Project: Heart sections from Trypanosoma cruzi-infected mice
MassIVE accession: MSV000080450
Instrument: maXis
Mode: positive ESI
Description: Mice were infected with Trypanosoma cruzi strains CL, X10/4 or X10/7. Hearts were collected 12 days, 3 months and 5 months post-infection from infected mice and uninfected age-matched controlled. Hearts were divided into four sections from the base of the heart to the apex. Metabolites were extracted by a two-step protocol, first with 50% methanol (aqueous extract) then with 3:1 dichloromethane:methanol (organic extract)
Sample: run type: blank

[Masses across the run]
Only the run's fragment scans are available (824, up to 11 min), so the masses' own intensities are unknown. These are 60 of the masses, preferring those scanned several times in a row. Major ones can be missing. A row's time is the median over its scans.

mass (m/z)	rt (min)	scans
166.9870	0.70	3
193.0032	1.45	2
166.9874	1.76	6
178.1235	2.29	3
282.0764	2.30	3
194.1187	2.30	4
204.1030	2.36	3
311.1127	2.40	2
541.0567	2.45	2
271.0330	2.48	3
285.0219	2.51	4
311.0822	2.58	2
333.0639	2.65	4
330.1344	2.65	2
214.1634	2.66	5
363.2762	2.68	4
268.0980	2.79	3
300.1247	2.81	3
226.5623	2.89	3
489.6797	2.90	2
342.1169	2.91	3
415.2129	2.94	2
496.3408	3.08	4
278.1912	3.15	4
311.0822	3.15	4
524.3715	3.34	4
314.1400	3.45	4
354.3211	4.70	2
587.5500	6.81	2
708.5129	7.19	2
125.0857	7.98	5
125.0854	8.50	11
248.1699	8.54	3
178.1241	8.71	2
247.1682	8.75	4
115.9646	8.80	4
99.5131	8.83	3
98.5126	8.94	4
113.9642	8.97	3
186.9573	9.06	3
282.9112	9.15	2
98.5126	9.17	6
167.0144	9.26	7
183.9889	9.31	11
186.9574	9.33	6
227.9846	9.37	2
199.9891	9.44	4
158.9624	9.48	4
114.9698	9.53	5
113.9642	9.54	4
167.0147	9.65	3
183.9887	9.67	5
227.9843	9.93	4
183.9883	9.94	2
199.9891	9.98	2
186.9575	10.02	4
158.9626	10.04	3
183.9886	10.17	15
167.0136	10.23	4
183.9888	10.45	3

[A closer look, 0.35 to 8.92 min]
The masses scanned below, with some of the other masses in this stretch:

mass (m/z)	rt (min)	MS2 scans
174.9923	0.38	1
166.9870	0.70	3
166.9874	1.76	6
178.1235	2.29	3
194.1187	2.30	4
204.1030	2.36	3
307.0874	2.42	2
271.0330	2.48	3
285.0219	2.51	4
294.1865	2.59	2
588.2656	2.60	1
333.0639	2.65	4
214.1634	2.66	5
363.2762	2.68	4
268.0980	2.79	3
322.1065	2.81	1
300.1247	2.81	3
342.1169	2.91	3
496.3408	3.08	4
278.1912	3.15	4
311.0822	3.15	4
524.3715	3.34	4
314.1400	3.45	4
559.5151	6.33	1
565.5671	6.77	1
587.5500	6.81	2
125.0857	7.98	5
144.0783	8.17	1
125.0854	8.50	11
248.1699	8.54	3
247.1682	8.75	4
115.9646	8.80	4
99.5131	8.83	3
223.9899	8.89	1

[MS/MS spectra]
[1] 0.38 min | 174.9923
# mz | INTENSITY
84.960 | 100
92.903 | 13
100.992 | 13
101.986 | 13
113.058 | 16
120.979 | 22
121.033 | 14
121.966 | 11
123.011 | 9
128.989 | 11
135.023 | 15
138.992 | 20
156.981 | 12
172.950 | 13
Mass differences fit H2O to 156.981, C2H2O3 to 100.992.

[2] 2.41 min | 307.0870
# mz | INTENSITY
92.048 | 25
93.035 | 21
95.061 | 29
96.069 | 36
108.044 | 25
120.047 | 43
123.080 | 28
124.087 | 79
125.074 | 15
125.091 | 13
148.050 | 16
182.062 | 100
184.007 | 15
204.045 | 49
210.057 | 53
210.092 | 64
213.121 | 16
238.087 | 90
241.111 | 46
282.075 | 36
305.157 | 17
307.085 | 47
Tentatively Cc1cc(C)nc(NS(=O)(=O)c2ccc(NC=O)cc2)n1 or a related isomer (C13H14N4O3S, [M+H]+).
Peaks:
  92.048 C6H6N+
  93.035 C6H5O+
  95.061 C5H7N2+
  108.044 C6H6NO+
  120.047 C4H10NOS+
  123.080 C8H11O+
  124.087 C6H10N3+
  148.050 C7H6N3O+
  182.062 C12H8NO+
  184.007 C7H6NO3S+
  204.045 C6H10N3O3S+
  307.085 C13H15N4O3S+ (precursor)
Chance of each structure for C13H14N4O3S [M+H]+:
  Cc1cc(C)nc(NS(=O)(=O)c2ccc(NC=O)cc2)n1 (37%)
  formylsulfamethin, Cc1cc(NS(=O)(=O)c2ccc(NC=O)cc2)nc(C)n1 (9%)
  something else (54%)

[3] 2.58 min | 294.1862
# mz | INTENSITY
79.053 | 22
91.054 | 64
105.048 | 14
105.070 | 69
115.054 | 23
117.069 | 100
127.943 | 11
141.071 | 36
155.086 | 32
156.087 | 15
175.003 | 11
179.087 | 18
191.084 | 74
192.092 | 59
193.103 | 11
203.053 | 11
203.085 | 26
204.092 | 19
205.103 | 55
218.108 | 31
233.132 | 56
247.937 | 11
Best ion formula, uncertain: C20H24NO+.
Peaks:
  79.053 C6H7+
  91.054 C7H7+
  105.070 C8H9+
  115.054 C9H7+
  117.069 C9H9+
  141.071 C11H9+
  155.086 C12H11+
  179.087 C14H11+
  205.103 C16H13+ (loss of C4H11NO)
  233.132 C18H17+ (loss of C2H7NO)

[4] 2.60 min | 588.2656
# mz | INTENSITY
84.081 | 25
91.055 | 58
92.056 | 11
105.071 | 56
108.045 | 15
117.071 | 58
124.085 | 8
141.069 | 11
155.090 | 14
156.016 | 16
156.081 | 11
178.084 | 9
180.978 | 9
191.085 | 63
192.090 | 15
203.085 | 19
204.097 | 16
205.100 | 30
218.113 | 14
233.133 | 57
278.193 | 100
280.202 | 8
Small ions: 156.081 C11H10N+, 117.071 C9H9+, 105.071 C8H9+, 91.055 C7H7+, 84.081 C5H10N+.

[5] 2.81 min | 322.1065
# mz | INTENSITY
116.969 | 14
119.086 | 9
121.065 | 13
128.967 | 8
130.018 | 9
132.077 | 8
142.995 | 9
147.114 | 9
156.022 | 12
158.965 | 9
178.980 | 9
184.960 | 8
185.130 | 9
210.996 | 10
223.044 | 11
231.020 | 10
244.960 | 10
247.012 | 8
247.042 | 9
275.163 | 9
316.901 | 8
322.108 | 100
Composition C17H17NNaO4+; not identified further. Another ion of the same compound would help confirm this.

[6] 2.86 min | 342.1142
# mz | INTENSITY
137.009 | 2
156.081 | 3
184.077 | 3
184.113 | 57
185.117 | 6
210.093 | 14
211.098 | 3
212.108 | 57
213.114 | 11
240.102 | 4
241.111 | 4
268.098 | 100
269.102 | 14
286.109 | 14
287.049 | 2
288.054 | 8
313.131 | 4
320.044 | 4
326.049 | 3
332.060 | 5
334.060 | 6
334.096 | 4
Formula candidates: C19H17FNO4+, score 0.19.

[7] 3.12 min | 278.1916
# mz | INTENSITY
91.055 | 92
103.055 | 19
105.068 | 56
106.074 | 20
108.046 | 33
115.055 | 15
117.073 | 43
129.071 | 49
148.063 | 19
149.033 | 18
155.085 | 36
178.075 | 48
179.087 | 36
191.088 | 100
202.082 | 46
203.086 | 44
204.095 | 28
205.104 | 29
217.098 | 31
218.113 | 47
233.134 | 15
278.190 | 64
Composition C20H24N+; not identified further. A better scan would help confirm this. Some main peaks are unassigned, so the spectrum may be mixed.

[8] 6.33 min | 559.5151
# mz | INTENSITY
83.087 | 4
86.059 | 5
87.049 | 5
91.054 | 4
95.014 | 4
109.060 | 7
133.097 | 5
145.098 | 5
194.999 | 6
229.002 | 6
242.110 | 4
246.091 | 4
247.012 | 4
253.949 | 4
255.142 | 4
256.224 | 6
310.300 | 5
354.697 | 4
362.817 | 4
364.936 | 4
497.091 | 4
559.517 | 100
Composition C34H68N2NaO2+; not identified further. Another ion of the same compound would help confirm this.

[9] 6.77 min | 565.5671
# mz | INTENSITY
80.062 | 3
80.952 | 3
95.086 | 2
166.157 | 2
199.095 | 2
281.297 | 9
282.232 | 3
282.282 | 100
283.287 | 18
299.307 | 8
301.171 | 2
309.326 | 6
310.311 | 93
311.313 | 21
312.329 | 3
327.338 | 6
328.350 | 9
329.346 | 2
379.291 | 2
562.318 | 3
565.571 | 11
[M+H]+ of C36H72N2O2; probably N-[2-(hexadecanoylamino)ethyl]octadecanamide, CCCCCCCCCCCCCCCCCC(=O)NCCNC(=O)CCCCCCCCCCCCCCC or a near isomer.
Peaks:
  281.297 C18H37N2+
  282.282 C18H36NO+
  299.307 C18H39N2O+
  309.326 C20H41N2+
  310.311 C20H40NO+
  327.338 C20H43N2O+
  565.571 C36H73N2O2+ (precursor)

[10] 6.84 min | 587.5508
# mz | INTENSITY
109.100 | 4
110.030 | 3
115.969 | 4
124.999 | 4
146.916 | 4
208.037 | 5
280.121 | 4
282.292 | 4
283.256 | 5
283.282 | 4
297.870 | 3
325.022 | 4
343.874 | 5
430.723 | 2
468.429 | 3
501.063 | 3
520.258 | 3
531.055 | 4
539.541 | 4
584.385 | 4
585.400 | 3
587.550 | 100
Elutes with scan 9, and the two masses fit one molecule, C36H72N2O2, as [M+H]+ there and [M+Na]+ here. The ion is then C36H72N2NaO2+.

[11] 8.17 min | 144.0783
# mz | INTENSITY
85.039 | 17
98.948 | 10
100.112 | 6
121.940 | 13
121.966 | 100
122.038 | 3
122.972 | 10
No confident match or formula.

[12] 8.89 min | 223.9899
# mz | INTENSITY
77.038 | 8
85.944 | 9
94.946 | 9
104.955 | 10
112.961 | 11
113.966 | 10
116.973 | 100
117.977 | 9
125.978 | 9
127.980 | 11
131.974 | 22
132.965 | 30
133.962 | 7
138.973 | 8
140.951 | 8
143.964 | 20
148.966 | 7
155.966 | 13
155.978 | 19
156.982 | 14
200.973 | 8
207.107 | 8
Reads as inorganic or metal-containing ion. A better scan would help confirm this.

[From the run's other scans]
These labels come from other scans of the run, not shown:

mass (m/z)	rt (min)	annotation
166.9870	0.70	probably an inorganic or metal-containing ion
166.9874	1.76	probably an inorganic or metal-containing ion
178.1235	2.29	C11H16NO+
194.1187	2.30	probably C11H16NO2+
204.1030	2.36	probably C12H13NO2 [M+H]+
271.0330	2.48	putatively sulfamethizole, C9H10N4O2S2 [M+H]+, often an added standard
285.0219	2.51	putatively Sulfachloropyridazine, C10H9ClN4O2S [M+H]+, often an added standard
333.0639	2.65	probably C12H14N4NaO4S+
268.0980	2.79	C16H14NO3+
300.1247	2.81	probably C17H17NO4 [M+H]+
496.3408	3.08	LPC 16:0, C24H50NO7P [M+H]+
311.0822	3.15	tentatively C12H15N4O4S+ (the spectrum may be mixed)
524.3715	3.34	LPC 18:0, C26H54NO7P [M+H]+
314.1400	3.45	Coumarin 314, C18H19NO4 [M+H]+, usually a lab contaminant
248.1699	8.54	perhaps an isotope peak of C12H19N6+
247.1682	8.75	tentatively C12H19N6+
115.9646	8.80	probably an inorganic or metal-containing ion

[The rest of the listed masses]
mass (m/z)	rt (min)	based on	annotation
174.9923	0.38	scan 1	unlabelled
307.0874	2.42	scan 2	tentatively Cc1cc(C)nc(NS(=O)(=O)c2ccc(NC=O)cc2)n1 or an isomer, C13H14N4O3S [M+H]+
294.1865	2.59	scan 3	tentatively C20H24NO+
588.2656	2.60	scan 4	unlabelled
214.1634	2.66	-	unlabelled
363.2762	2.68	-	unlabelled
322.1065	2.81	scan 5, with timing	probably [M+Na]+ of the molecule that gives 300.1247 (C17H17NO4)
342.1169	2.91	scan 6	unlabelled
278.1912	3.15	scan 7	probably C20H24N+ (the spectrum may be mixed)
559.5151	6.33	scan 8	probably C34H68N2NaO2+
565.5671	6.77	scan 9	likely N-[2-(hexadecanoylamino)ethyl]octadecanamide or an isomer, C36H72N2O2 [M+H]+, usually a lab contaminant
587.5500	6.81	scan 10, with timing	probably [M+Na]+ of the molecule that gives 565.5671 (likely N-[2-(hexadecanoylamino)ethyl]octadecanamide or an isomer), usually a lab contaminant
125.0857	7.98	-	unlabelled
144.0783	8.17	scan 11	unlabelled
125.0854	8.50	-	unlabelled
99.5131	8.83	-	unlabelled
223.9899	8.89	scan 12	probably an inorganic or metal-containing ion

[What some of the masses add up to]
- At 2.81 min, 2 masses probably come from one molecule, C17H17NO4: 300.1247 [M+H]+ and 322.1065 [M+Na]+.
- At 6.77 min, 2 masses probably come from one molecule, likely N-[2-(hexadecanoylamino)ethyl]octadecanamide or an isomer (C36H72N2O2), usually a lab contaminant: 565.5671 [M+H]+ and 587.5500 [M+Na]+.